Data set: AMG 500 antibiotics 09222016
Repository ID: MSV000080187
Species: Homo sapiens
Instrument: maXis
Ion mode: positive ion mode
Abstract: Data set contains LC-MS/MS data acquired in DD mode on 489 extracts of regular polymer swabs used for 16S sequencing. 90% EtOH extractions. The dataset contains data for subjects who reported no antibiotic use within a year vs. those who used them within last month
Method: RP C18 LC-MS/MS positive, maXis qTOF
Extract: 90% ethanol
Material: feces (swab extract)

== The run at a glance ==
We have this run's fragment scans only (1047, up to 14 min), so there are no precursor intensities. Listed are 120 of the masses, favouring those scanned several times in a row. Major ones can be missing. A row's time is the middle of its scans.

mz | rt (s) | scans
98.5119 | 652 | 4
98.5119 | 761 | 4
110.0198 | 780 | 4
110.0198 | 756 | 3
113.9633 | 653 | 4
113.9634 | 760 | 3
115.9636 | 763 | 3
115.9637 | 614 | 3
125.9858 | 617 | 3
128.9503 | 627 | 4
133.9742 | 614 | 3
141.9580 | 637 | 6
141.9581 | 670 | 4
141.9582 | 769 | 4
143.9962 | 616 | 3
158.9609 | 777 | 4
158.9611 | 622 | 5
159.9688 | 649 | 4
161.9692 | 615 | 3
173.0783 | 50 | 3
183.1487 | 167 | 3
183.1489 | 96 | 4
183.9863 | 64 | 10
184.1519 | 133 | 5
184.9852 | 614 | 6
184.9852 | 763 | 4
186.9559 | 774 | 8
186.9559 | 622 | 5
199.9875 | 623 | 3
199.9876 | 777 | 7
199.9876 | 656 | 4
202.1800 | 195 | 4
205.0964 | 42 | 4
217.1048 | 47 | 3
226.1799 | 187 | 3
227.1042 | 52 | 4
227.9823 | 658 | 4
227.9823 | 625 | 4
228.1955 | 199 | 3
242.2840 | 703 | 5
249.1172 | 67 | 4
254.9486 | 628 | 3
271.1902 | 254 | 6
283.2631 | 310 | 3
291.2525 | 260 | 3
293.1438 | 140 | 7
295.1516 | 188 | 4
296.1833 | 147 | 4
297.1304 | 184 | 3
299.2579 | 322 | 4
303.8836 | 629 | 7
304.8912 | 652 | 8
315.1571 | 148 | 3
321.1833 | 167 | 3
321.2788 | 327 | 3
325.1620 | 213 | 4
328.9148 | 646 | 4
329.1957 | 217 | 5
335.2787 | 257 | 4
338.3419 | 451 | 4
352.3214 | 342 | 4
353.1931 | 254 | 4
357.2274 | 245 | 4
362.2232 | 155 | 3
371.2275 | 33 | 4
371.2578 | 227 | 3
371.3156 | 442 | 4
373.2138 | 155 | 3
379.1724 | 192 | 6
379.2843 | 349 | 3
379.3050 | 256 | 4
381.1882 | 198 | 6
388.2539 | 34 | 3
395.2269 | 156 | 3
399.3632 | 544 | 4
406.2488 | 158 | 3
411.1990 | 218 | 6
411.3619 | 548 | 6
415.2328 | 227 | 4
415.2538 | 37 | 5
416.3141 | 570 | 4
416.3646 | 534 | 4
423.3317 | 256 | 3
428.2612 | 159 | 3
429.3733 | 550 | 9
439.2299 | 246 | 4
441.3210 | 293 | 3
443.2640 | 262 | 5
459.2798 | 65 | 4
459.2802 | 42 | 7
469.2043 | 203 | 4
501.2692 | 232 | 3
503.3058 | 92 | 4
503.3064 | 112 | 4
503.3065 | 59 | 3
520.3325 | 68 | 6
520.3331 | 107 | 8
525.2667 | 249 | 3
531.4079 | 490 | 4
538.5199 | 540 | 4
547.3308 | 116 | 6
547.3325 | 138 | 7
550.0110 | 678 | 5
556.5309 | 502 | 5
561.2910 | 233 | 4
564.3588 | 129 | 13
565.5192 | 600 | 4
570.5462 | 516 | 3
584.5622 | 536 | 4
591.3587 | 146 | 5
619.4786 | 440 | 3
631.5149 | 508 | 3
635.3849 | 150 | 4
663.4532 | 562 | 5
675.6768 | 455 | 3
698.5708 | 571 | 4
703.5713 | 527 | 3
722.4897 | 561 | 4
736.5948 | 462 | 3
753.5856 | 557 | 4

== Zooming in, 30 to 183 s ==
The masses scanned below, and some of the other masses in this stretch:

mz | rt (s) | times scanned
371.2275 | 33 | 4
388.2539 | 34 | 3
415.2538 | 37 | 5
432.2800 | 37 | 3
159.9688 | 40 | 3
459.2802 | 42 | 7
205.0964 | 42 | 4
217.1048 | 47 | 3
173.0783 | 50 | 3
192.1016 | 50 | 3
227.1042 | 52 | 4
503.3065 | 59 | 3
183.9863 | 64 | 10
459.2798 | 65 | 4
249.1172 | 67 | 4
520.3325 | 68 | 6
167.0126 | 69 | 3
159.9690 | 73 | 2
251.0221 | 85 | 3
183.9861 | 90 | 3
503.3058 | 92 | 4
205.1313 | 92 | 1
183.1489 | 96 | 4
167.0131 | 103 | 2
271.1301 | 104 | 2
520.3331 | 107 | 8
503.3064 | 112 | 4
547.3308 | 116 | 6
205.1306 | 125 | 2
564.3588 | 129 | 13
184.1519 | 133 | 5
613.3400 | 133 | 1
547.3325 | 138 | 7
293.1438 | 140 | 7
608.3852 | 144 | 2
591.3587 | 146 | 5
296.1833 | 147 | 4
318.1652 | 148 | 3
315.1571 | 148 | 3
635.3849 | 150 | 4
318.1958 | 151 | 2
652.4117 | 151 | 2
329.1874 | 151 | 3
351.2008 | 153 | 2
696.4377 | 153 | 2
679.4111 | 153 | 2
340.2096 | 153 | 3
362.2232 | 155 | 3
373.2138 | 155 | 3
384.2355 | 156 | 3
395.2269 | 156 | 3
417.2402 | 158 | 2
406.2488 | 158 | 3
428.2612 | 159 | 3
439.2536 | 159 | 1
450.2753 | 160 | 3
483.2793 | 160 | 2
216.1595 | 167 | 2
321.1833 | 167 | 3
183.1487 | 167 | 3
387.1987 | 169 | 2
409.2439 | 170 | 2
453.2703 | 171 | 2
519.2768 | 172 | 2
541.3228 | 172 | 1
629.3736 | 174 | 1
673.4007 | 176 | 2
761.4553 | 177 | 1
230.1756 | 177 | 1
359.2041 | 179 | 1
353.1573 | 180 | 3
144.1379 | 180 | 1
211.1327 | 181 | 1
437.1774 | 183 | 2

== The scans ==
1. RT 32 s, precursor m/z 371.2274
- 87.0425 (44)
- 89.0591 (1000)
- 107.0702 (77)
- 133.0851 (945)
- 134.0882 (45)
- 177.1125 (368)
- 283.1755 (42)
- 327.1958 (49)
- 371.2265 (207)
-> The ion is C16H35O9+. Confidence 0.99. Class: Organooxygen compounds.
Peak formulas, by exact mass: m/z 371.2265 C16H35O9+ (precursor); m/z 283.1755 C12H27O7+ loss of C4H8O2; m/z 177.1125 C8H17O4+; m/z 133.0851 C6H13O3+; m/z 107.0702 C4H11O3+; m/z 89.0591 C4H9O2+

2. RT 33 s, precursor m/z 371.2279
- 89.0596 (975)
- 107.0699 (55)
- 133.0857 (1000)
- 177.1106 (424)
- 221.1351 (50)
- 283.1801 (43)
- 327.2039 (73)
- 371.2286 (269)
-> The ion is C16H35O9+. Confidence 0.99. Class: Organooxygen compounds.
Peak formulas, by exact mass: m/z 371.2286 C16H35O9+ (precursor); m/z 177.1106 C8H17O4+; m/z 133.0857 C6H13O3+; m/z 107.0699 C4H11O3+; m/z 89.0596 C4H9O2+

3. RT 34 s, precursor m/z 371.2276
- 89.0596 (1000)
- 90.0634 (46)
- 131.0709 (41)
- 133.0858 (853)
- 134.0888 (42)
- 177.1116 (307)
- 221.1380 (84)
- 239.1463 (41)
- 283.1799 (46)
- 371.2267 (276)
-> C16H34O9, seen as [M+H]+; assigned to Octaethylene glycol, OCCOCCOCCOCCOCCOCCOCCOCCO. Confidence 0.90. Class: Organooxygen compounds.
Ranked candidates for C16H34O9 [M+H]+: Octaethylene glycol, OCCOCCOCCOCCOCCOCCOCCOCCO, p=0.90; not listed, p=0.10
Peak formulas, by exact mass: m/z 371.2267 C16H35O9+ (precursor); m/z 221.1380 C10H21O5+; m/z 177.1116 C8H17O4+; m/z 133.0858 C6H13O3+; m/z 131.0709 C6H11O3+; m/z 89.0596 C4H9O2+

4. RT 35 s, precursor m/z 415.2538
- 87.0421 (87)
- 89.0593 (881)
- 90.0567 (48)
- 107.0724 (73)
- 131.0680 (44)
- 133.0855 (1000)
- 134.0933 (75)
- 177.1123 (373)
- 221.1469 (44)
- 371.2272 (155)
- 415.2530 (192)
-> C18H38O10, [M+H]+: Nonaethylene glycol or an isomer (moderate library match). OCCOCCOCCOCCOCCOCCOCCOCCOCCO. Belongs to Organooxygen compounds.
Peak formulas, by exact mass: m/z 371.2272 C16H35O9+ loss of C2H4O; m/z 177.1123 C8H17O4+; m/z 133.0855 C6H13O3+; m/z 89.0593 C4H9O2+

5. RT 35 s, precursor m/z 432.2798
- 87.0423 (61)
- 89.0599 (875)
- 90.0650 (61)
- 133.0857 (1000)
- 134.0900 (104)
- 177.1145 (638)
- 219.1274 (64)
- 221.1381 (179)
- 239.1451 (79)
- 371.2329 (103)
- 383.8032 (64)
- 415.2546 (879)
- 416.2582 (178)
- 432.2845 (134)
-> Appears at about the same time as scan 4, and together they fit one molecule, C18H38O10, as [M+H]+ there and [M+NH4]+ here. The ion is then C18H42NO10+.
Peak formulas, by exact mass: m/z 415.2546 C18H39O10+ loss of NH3; m/z 221.1381 C10H21O5+; m/z 177.1145 C11H15NO+•; m/z 133.0857 C6H13O3+; m/z 89.0599 C4H9O2+

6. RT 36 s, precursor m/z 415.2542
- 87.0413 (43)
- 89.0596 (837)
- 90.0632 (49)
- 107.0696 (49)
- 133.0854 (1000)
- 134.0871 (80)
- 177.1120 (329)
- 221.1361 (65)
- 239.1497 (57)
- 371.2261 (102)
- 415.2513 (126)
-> Neutral formula C18H38O10 ([M+H]+); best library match Nonaethylene glycol, SMILES OCCOCCOCCOCCOCCOCCOCCOCCOCCO. Compound class: Organic oxygen compounds > Organooxygen compounds.
Peak formulas, by exact mass: m/z 415.2513 C18H39O10+ (precursor); m/z 371.2261 C16H35O9+ loss of C2H4O; m/z 239.1497 C10H23O6+; m/z 177.1120 C8H17O4+; m/z 133.0854 C6H13O3+; m/z 107.0696 C4H11O3+; m/z 89.0596 C4H9O2+

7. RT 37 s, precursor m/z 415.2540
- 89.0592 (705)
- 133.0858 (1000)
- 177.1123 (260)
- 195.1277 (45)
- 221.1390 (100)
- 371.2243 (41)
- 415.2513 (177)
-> Neutral formula C18H38O10 ([M+H]+); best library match Nonaethylene glycol, SMILES OCCOCCOCCOCCOCCOCCOCCOCCOCCO. Compound class: Organooxygen compounds.
Peak formulas, by exact mass: m/z 415.2513 C18H39O10+ (precursor); m/z 371.2243 C16H35O9+ loss of C2H4O; m/z 221.1390 C10H21O5+; m/z 177.1123 C8H17O4+; m/z 133.0858 C6H13O3+; m/z 89.0592 C4H9O2+

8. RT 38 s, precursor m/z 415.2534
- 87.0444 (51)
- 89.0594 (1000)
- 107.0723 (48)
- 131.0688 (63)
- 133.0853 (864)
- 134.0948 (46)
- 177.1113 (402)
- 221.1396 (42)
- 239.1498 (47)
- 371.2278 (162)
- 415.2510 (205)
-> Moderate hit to Nonaethylene glycol, C(COCCOCCOCCO)OCCOCCOCCOCCOCCO; C18H38O10 as [M+H]+. The formula is firmer than the structure. (Organic oxygen compounds / Organooxygen compounds).
Peak formulas, by exact mass: m/z 415.2510 C18H39O10+ (precursor); m/z 371.2278 C16H35O9+ loss of C2H4O; m/z 239.1498 C10H23O6+; m/z 177.1113 C8H17O4+; m/z 133.0853 C6H13O3+; m/z 89.0594 C4H9O2+; m/z 87.0444 C4H7O2+

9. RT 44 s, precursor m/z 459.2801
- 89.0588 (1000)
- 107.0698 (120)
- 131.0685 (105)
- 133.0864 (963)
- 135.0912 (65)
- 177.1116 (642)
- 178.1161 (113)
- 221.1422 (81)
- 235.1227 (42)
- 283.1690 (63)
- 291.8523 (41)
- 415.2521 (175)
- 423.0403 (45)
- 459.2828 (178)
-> [M+H]+ of C20H42O11. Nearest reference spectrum decaethylene glycol, OCCOCCOCCOCCOCCOCCOCCOCCOCCOCCO; the fit is partial, so an isomer is as likely. Compound class: Organic oxygen compounds / Organooxygen compounds.
Peak formulas, by exact mass: m/z 459.2828 C20H43O11+ (precursor); m/z 415.2521 C18H39O10+ loss of C2H4O; m/z 177.1116 C8H17O4+; m/z 133.0864 C6H13O3+; m/z 107.0698 C4H11O3+; m/z 89.0588 C4H9O2+

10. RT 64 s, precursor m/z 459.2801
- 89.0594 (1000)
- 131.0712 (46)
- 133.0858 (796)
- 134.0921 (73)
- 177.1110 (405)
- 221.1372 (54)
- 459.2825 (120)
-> C20H42O11, [M+H]+: decaethylene glycol or an isomer (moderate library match). O(CCOCCO)CCOCCOCCOCCOCCOCCOCCOCCO. Class: Organooxygen compounds.
Peak formulas, by exact mass: m/z 459.2825 C20H43O11+ (precursor); m/z 221.1372 C10H21O5+; m/z 177.1110 C8H17O4+; m/z 133.0858 C6H13O3+; m/z 89.0594 C4H9O2+

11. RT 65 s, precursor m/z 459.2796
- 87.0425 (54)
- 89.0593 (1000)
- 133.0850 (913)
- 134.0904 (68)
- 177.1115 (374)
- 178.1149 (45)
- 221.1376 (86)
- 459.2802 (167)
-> Tentative: decaethylene glycol (C20H42O11, [M+H]+), OCCOCCOCCOCCOCCOCCOCCOCCOCCOCCO, or a close isomer. Compound class: Organic oxygen compounds > Organooxygen compounds.
Peak formulas, by exact mass: m/z 459.2802 C20H43O11+ (precursor); m/z 221.1376 C10H21O5+; m/z 177.1115 C8H17O4+; m/z 133.0850 C6H13O3+; m/z 89.0593 C4H9O2+

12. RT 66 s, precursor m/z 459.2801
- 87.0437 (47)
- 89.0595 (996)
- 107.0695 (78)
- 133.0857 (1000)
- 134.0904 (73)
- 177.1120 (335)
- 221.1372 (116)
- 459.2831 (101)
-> [M+H]+ of C20H42O11. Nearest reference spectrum decaethylene glycol, OCCOCCOCCOCCOCCOCCOCCOCCOCCOCCO; the fit is partial, so an isomer is as likely. Class: Organic oxygen compounds > Organooxygen compounds.
Peak formulas, by exact mass: m/z 459.2831 C20H43O11+ (precursor); m/z 221.1372 C10H21O5+; m/z 177.1120 C8H17O4+; m/z 133.0857 C6H13O3+; m/z 107.0695 C4H11O3+; m/z 89.0595 C4H9O2+; m/z 87.0437 C4H7O2+

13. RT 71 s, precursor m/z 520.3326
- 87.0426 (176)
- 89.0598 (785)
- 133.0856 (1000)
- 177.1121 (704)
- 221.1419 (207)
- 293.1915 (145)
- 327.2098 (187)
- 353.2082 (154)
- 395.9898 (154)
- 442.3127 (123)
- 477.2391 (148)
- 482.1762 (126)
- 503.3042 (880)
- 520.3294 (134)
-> The ion is C22H50NO12+. Confidence 1.00. Class: Organooxygen compounds.
Peak formulas, by exact mass: m/z 520.3294 C22H50NO12+ (precursor); m/z 503.3042 C22H47O12+ loss of NH3; m/z 221.1419 C13H19NO2+•; m/z 177.1121 C8H17O4+; m/z 133.0856 C6H13O3+; m/z 89.0598 C4H9O2+

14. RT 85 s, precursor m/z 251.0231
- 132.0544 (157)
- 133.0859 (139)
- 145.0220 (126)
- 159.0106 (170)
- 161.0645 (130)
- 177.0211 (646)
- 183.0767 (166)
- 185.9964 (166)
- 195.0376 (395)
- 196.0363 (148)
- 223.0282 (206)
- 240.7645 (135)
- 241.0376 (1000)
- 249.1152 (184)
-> Precursor loses CO to 223.0282, C2H2O3 to 177.0211.

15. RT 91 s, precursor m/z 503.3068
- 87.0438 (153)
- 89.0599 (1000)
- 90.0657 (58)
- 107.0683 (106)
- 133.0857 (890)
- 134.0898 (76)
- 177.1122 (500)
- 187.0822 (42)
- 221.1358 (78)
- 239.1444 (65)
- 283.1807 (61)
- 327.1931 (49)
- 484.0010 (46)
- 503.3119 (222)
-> undecaethylene glycol, C22H46O12, [M+H]+, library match (level 2). SMILES OCCOCCOCCOCCOCCOCCOCCOCCOCCOCCOCCO. Belongs to Organic oxygen compounds > Organooxygen compounds.
Peak formulas, by exact mass: m/z 177.1122 C8H17O4+; m/z 133.0857 C6H13O3+; m/z 89.0599 C4H9O2+; m/z 87.0438 C4H7O2+

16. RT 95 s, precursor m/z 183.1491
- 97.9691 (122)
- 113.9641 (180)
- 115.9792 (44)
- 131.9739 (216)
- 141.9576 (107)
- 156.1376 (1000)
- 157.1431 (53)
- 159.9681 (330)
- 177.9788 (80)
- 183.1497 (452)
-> Likely formula C10H18N2O ([M+H]+, ion C10H19N2O+). Confidence 0.92.
Peak formulas, by exact mass: m/z 183.1497 C10H19N2O+ (precursor); m/z 156.1376 C9H18NO+ loss of HCN

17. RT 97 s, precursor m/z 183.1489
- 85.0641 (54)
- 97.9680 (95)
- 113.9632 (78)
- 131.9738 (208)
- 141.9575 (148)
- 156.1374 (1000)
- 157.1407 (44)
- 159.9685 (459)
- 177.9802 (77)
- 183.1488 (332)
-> Likely formula C10H18N2O ([M+H]+, ion C10H19N2O+). Confidence 0.92.
Peak formulas, by exact mass: m/z 183.1488 C10H19N2O+ (precursor); m/z 156.1374 C9H18NO+ loss of HCN; m/z 85.0641 C5H9O+ loss of C5H10N2

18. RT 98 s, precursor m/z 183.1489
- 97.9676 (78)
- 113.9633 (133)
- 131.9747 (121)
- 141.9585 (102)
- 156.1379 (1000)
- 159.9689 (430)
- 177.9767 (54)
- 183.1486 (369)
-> Likely formula C10H18N2O ([M+H]+, ion C10H19N2O+). Confidence 0.92.
Peak formulas, by exact mass: m/z 183.1486 C10H19N2O+ (precursor); m/z 156.1379 C9H18NO+ loss of HCN

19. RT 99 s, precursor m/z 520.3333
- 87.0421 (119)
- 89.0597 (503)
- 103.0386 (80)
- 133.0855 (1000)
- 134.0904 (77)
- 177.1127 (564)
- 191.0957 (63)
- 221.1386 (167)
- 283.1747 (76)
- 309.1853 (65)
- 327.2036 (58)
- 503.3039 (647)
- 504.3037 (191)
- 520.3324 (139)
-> Tentative: undecaethylene glycol (C22H46O12, [M+NH4]+), OCCOCCOCCOCCOCCOCCOCCOCCOCCOCCOCCO, or a close isomer. (Organooxygen compounds).
Peak formulas, by exact mass: m/z 520.3324 C22H50NO12+ (precursor); m/z 503.3039 C22H47O12+ loss of NH3; m/z 221.1386 C10H21O5+; m/z 177.1127 C8H17O4+; m/z 133.0855 C6H13O3+; m/z 89.0597 C4H9O2+

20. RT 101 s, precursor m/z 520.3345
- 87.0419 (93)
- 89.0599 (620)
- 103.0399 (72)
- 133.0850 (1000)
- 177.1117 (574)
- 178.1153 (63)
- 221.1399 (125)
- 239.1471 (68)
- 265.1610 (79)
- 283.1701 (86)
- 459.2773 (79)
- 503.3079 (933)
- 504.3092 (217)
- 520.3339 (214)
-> Formula C22H46O12, ion [M+NH4]+. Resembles undecaethylene glycol (OCCOCCOCCOCCOCCOCCOCCOCCOCCOCCOCCO) but not peak for peak; possibly an isomer. Belongs to Organic oxygen compounds > Organooxygen compounds.
Peak formulas, by exact mass: m/z 520.3339 C22H50NO12+ (precursor); m/z 503.3079 C22H47O12+ loss of NH3; m/z 221.1399 C13H19NO2+•; m/z 177.1117 C8H17O4+; m/z 133.0850 C6H13O3+; m/z 89.0599 C4H9O2+

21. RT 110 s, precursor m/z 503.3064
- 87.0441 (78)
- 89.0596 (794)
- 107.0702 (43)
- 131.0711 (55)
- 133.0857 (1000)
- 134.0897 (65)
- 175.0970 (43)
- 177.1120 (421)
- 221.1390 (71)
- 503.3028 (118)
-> Comes out with scan 19, and the two masses fit one molecule, C22H46O12, as [M+NH4]+ there and [M+H]+ here. [M+H]+ of undecaethylene glycol (C22H46O12); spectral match. OCCOCCOCCOCCOCCOCCOCCOCCOCCOCCOCCO. (Organic oxygen compounds / Organooxygen compounds).
Peak formulas, by exact mass: m/z 503.3028 C22H47O12+ (precursor); m/z 221.1390 C10H21O5+; m/z 177.1120 C8H17O4+; m/z 175.0970 C8H15O4+; m/z 133.0857 C6H13O3+; m/z 107.0702 C4H11O3+; m/z 89.0596 C4H9O2+; m/z 87.0441 C4H7O2+

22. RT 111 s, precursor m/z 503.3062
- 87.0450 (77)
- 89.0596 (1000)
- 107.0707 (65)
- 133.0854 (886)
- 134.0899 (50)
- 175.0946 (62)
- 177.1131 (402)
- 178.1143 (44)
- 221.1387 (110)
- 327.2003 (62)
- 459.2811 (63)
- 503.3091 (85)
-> This mass peaks at the same time as that of scan 19, and the two masses fit one molecule, C22H46O12, as [M+NH4]+ there and [M+H]+ here. C22H46O12, seen as [M+H]+. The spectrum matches undecaethylene glycol, OCCOCCOCCOCCOCCOCCOCCOCCOCCOCCOCCO (MSI level 2). Class: Organic oxygen compounds > Organooxygen compounds.
Peak formulas, by exact mass: m/z 503.3091 C22H47O12+ (precursor); m/z 459.2811 C20H43O11+ loss of C2H4O; m/z 327.2003 C14H31O8+; m/z 221.1387 C10H21O5+; m/z 133.0854 C6H13O3+; m/z 107.0707 C4H11O3+; m/z 89.0596 C4H9O2+

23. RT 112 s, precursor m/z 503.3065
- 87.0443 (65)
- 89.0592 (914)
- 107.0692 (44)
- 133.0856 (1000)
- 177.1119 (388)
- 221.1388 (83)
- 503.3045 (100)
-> This mass peaks at the same time as that of scan 19, and together they fit one molecule, C22H46O12, as [M+NH4]+ there and [M+H]+ here. [M+H]+ of undecaethylene glycol (C22H46O12); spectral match. O(CCO)CCOCCOCCOCCOCCOCCOCCOCCOCCOCCO. Belongs to Organooxygen compounds.
Peak formulas, by exact mass: m/z 503.3045 C22H47O12+ (precursor); m/z 221.1388 C10H21O5+; m/z 177.1119 C8H17O4+; m/z 133.0856 C6H13O3+; m/z 107.0692 C4H11O3+; m/z 89.0592 C4H9O2+; m/z 87.0443 C4H7O2+

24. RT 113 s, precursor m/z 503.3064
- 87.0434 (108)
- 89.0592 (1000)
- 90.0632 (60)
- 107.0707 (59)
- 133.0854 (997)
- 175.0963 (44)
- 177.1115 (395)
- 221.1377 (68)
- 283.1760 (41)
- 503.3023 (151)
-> This mass peaks at the same time as that of scan 19, and the two masses fit one molecule, C22H46O12, as [M+NH4]+ there and [M+H]+ here. C22H46O12, seen as [M+H]+. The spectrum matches undecaethylene glycol, OCCOCCOCCOCCOCCOCCOCCOCCOCCOCCOCCO (MSI level 2). (Organic oxygen compounds / Organooxygen compounds).
Peak formulas, by exact mass: m/z 503.3023 C22H47O12+ (precursor); m/z 283.1760 C12H27O7+; m/z 221.1377 C10H21O5+; m/z 177.1115 C8H17O4+; m/z 175.0963 C8H15O4+; m/z 133.0854 C6H13O3+; m/z 107.0707 C4H11O3+; m/z 89.0592 C4H9O2+; m/z 87.0434 C4H7O2+

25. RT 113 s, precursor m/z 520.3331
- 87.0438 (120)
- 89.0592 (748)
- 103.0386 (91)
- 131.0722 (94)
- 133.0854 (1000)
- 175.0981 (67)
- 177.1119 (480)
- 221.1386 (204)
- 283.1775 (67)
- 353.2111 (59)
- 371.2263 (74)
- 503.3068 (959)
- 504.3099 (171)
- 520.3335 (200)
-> Appears at about the same time as scan 21, and the two masses fit one molecule, C22H46O12, as [M+H]+ there and [M+NH4]+ here. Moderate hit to undecaethylene glycol, OCCOCCOCCOCCOCCOCCOCCOCCOCCOCCOCCO; C22H46O12 as [M+NH4]+. The formula is firmer than the structure. (Organic oxygen compounds / Organooxygen compounds).
Peak formulas, by exact mass: m/z 520.3335 C22H50NO12+ (precursor); m/z 503.3068 C22H47O12+ loss of NH3; m/z 221.1386 C10H21O5+; m/z 177.1119 C8H17O4+; m/z 133.0854 C6H13O3+; m/z 89.0592 C4H9O2+; m/z 87.0438 C4H7O2+

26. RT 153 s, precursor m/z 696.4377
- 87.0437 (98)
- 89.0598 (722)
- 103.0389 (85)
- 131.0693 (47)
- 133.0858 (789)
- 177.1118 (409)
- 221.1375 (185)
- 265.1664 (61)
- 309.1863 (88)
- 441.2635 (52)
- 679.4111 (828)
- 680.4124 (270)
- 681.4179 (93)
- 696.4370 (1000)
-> Likely HO-PEG15-OH, OCCOCCOCCOCCOCCOCCOCCOCCOCCOCCOCCOCCOCCOCCOCCO (C30H62O16, [M+NH4]+). Confidence 0.75. Class: Organooxygen compounds.
Ranked candidates for C30H62O16 [M+NH4]+: HO-PEG15-OH, OCCOCCOCCOCCOCCOCCOCCOCCOCCOCCOCCOCCOCCOCCOCCO, p=0.75; not listed, p=0.25
Peak formulas, by exact mass: m/z 696.4370 C30H66NO16+ (precursor); m/z 679.4111 C30H63O16+ loss of NH3; m/z 221.1375 C10H21O5+; m/z 177.1118 C8H17O4+; m/z 133.0858 C6H13O3+; m/z 131.0693 C6H11O3+; m/z 103.0389 C4H7O3+; m/z 89.0598 C4H9O2+; m/z 87.0437 C4H7O2+

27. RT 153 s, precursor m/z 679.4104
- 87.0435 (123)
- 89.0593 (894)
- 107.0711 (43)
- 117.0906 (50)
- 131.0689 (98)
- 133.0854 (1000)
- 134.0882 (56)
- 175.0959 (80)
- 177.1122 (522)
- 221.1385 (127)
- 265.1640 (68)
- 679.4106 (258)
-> Comes out with scan 26, and together they fit one molecule, C30H62O16, as [M+NH4]+ there and [M+H]+ here. So this ion is probably C30H63O16+.
Peak formulas, by exact mass: m/z 679.4106 C30H63O16+ (precursor); m/z 265.1640 C12H25O6+; m/z 221.1385 C10H21O5+; m/z 177.1122 C8H17O4+; m/z 175.0959 C8H15O4+; m/z 133.0854 C6H13O3+; m/z 131.0689 C6H11O3+; m/z 117.0906 C6H13O2+; m/z 107.0711 C4H11O3+; m/z 89.0593 C4H9O2+; m/z 87.0435 C4H7O2+

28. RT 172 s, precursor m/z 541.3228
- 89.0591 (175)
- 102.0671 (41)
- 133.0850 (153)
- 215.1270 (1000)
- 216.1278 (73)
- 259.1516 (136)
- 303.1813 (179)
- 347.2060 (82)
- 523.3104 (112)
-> Likely formula C25H48O12 ([M+H]+, ion C25H49O12+). Confidence 0.95.
Ranked candidates for C25H48O12 [M+H]+: O=C(O)CCCCCCCC(=O)OCCOCCOCCOCCOCCOCCOCCOCCO (in silico), p=0.19; not listed, p=0.81
Peak formulas, by exact mass: m/z 523.3104 C25H47O11+ loss of H2O; m/z 347.2060 C17H31O7+; m/z 303.1813 C15H27O6+; m/z 215.1270 C11H19O4+; m/z 133.0850 C6H13O3+; m/z 89.0591 C4H9O2+

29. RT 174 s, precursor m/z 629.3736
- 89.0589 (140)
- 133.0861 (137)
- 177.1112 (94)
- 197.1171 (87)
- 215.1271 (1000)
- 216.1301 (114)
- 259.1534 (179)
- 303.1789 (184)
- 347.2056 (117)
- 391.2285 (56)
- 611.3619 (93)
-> Likely formula C29H56O14 ([M+H]+, ion C29H57O14+). Confidence 0.92.
Ranked candidates for C29H56O14 [M+H]+: O=C(O)CCCCCCCC(=O)OCCOCCOCCOCCOCCOCCOCCOCCOCCOCCO (in silico), p=0.14; O=C(CCCCCCCC(=O)OCCOCCOCCOCCOCCO)OCCOCCOCCOCCOCCO (in silico), p=0.03; O=C(CCCCCCCC(=O)OCCOCCOCCOCCOCCOCCO)OCCOCCOCCOCCO (in silico), p=0.03; not listed, p=0.80
Peak formulas, by exact mass: m/z 611.3619 C29H55O13+ loss of H2O; m/z 347.2056 C17H31O7+; m/z 303.1789 C15H27O6+; m/z 259.1534 C13H23O5+; m/z 215.1271 C11H19O4+; m/z 197.1171 C11H17O3+; m/z 177.1112 C8H17O4+; m/z 133.0861 C6H13O3+; m/z 89.0589 C4H9O2+

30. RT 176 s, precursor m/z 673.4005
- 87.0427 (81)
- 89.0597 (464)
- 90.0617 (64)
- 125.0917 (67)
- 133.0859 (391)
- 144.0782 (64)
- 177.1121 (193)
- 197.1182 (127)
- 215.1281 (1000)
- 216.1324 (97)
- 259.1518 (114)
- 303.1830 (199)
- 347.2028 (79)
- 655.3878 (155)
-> Likely formula C31H60O15 ([M+H]+, ion C31H61O15+). Confidence 0.93.
Ranked candidates for C31H60O15 [M+H]+: O=C(O)CCCCCCCC(=O)OCCOCCOCCOCCOCCOCCOCCOCCOCCOCCOCCO (in silico), p=0.22; not listed, p=0.78
Peak formulas, by exact mass: m/z 655.3878 C31H59O14+ loss of H2O; m/z 259.1518 C13H23O5+; m/z 215.1281 C11H19O4+; m/z 177.1121 C8H17O4+; m/z 133.0859 C6H13O3+; m/z 89.0597 C4H9O2+

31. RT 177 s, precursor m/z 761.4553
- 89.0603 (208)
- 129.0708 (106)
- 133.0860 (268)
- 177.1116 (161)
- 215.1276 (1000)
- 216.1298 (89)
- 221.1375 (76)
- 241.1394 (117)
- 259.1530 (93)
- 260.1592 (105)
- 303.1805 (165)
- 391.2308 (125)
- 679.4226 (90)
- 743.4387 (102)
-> Likely formula C35H68O17 ([M+H]+, ion C35H69O17+). This scan alone may not settle the call. Confidence 0.76.
Ranked candidates for C35H68O17 [M+H]+: O=C(O)CCCCCCCC(=O)OCCOCCOCCOCCOCCOCCOCCOCCOCCOCCOCCOCCOCCO (in silico), p=0.13; not listed, p=0.87
Peak formulas, by exact mass: m/z 743.4387 C35H67O16+ loss of H2O; m/z 679.4226 C34H63O13+; m/z 391.2308 C19H35O8+; m/z 303.1805 C15H27O6+; m/z 259.1530 C13H23O5+; m/z 221.1375 C10H21O5+; m/z 215.1276 C11H19O4+; m/z 177.1116 C8H17O4+; m/z 133.0860 C6H13O3+; m/z 89.0603 C4H9O2+

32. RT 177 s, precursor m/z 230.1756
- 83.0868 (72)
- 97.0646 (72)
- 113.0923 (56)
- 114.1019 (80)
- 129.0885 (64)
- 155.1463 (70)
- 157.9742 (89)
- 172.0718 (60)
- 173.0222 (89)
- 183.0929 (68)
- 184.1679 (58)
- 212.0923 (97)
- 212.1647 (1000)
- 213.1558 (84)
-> The ion is C12H24NO3+. Confidence 0.98.
Peak formulas, by exact mass: m/z 212.1647 C12H22NO2+ loss of H2O; m/z 97.0646 C6H9O+

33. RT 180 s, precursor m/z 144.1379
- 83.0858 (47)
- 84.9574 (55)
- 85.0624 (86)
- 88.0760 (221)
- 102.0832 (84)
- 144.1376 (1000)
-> Likely formula C8H17NO ([M+H]+, ion C8H18NO+). Confidence 0.90.
Ranked candidates for C8H17NO [M+H]+: Octanamide, CCCCCCCC(N)=O, p=0.14; not listed, p=0.86
Peak formulas, by exact mass: m/z 144.1376 C8H18NO+ (precursor); m/z 88.0760 C4H10NO+ loss of C4H8; m/z 83.0858 C6H11+ loss of C2H7NO

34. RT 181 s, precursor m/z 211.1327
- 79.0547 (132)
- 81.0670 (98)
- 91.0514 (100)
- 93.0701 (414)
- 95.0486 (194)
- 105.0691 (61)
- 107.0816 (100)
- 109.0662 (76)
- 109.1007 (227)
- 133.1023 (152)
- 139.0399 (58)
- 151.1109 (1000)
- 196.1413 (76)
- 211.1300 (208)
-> The ion is C12H19O3+. Confidence 1.00.
Peak formulas, by exact mass: m/z 211.1300 C12H19O3+ (precursor); m/z 151.1109 C10H15O+ loss of C2H4O2; m/z 109.1007 C8H13+; m/z 105.0691 C8H9+; m/z 95.0486 C6H7O+; m/z 93.0701 C7H9+; m/z 79.0547 C6H7+

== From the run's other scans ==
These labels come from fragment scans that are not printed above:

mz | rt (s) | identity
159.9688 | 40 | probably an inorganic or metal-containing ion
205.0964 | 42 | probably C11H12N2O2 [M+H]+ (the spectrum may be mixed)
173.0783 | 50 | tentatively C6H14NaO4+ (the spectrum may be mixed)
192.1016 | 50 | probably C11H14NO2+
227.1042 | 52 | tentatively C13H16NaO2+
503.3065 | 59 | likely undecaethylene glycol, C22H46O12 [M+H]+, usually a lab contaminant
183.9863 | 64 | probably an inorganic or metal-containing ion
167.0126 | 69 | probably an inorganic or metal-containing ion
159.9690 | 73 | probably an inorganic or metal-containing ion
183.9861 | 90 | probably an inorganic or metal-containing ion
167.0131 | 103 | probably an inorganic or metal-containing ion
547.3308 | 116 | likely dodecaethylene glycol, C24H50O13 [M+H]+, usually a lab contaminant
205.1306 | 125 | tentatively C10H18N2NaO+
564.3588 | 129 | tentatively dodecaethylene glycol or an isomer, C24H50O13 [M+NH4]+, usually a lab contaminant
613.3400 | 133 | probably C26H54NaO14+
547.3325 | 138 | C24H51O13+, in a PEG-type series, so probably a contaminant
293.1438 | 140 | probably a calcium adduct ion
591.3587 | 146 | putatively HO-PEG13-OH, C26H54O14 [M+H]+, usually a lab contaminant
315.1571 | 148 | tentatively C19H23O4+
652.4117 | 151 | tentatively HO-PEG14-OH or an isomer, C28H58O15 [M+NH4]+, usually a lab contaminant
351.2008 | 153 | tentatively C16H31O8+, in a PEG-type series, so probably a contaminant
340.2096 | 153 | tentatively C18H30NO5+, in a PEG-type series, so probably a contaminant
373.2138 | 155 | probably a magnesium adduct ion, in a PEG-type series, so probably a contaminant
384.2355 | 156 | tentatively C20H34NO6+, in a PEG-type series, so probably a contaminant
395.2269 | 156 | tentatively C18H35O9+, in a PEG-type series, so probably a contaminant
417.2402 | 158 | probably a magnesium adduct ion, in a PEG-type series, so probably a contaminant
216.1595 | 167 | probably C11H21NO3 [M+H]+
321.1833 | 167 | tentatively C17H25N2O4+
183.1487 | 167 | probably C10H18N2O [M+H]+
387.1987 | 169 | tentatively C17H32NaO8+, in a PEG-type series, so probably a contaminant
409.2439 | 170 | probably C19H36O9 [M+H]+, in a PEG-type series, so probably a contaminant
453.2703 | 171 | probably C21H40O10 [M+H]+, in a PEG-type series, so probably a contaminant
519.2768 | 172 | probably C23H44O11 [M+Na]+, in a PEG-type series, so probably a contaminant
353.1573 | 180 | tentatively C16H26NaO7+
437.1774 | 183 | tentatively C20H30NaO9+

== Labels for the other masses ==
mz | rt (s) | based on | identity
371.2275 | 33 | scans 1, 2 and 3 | Octaethylene glycol, C16H34O9 [M+H]+, usually a lab contaminant
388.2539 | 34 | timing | probably [M+NH4]+ of the molecule that gives 371.2275 (Octaethylene glycol), usually a lab contaminant
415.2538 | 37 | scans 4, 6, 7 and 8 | putatively Nonaethylene glycol, C18H38O10 [M+H]+, usually a lab contaminant
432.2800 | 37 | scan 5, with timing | probably [M+NH4]+ of the molecule that gives 415.2538 (putatively Nonaethylene glycol), usually a lab contaminant
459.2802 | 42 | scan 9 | tentatively decaethylene glycol or an isomer, C20H42O11 [M+H]+, usually a lab contaminant
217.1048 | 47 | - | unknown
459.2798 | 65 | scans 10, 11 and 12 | tentatively decaethylene glycol or an isomer, C20H42O11 [M+H]+, usually a lab contaminant
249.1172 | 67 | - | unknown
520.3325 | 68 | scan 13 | C22H50NO12+
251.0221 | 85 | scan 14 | unknown
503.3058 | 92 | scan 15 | putatively undecaethylene glycol, C22H46O12 [M+H]+, usually a lab contaminant
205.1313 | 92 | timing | probably [M+Na]+ of the molecule that gives 183.1489 (C10H18N2O)
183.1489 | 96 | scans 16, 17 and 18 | probably C10H18N2O [M+H]+
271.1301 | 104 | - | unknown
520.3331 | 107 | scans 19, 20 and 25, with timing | probably [M+NH4]+ of the molecule that gives 503.3064 (putatively undecaethylene glycol), usually a lab contaminant
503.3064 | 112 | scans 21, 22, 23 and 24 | putatively undecaethylene glycol, C22H46O12 [M+H]+, usually a lab contaminant
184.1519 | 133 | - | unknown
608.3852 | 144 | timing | probably [M+NH4]+ of the molecule that gives 591.3587 (putatively HO-PEG13-OH), usually a lab contaminant
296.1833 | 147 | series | likely an ethoxylated polymer, in a series with steps of C2H4O
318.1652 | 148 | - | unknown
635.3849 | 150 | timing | probably [M+H]+ of the molecule that gives 652.4117 (tentatively HO-PEG14-OH or an isomer), usually a lab contaminant
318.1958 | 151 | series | likely an ethoxylated polymer, in a series with steps of C2H4O
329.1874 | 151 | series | likely an ethoxylated polymer, in a series with steps of C2H4O
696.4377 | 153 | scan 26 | likely HO-PEG15-OH, C30H62O16 [M+NH4]+, usually a lab contaminant
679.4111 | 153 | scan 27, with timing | probably [M+H]+ of the molecule that gives 696.4377 (likely HO-PEG15-OH), usually a lab contaminant
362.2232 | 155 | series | likely an ethoxylated polymer, in a series with steps of C2H4O
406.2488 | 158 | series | likely an ethoxylated polymer, in a series with steps of C2H4O
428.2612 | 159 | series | likely an ethoxylated polymer, in a series with steps of C2H4O
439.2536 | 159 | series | likely an ethoxylated polymer, in a series with steps of C2H4O
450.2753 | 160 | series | likely an ethoxylated polymer, in a series with steps of C2H4O
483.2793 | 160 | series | likely an ethoxylated polymer, in a series with steps of C2H4O
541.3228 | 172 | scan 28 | probably C25H48O12 [M+H]+, in a PEG-type series, so probably a contaminant
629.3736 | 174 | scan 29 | probably C29H56O14 [M+H]+
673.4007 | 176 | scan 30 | probably C31H60O15 [M+H]+
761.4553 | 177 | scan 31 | probably C35H68O17 [M+H]+
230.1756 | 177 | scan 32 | C12H24NO3+
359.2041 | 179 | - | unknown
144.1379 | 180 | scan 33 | probably C8H17NO [M+H]+
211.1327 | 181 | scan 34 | C12H19O3+

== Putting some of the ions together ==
- At 33 s, 2 masses probably come from one molecule, Octaethylene glycol (C16H34O9), usually a lab contaminant: 371.2275 [M+H]+ and 388.2539 [M+NH4]+.
- At 37 s, 2 masses probably come from one molecule, putatively Nonaethylene glycol (C18H38O10), usually a lab contaminant: 415.2538 [M+H]+ and 432.2800 [M+NH4]+.
- At 96 s, 2 masses probably come from one molecule, C10H18N2O: 183.1489 [M+H]+ and 205.1313 [M+Na]+.
- At 112 s, 2 masses probably come from one molecule, putatively undecaethylene glycol (C22H46O12), usually a lab contaminant: 503.3064 [M+H]+ and 520.3331 [M+NH4]+.
- At 146 s, 2 masses probably come from one molecule, putatively HO-PEG13-OH (C26H54O14), usually a lab contaminant: 591.3587 [M+H]+ and 608.3852 [M+NH4]+.
- At 151 s, 2 masses probably come from one molecule, tentatively HO-PEG14-OH or an isomer (C28H58O15), usually a lab contaminant: 652.4117 [M+NH4]+ and 635.3849 [M+H]+.
- At 153 s, 2 masses probably come from one molecule, likely HO-PEG15-OH (C30H62O16), usually a lab contaminant: 696.4377 [M+NH4]+ and 679.4111 [M+H]+.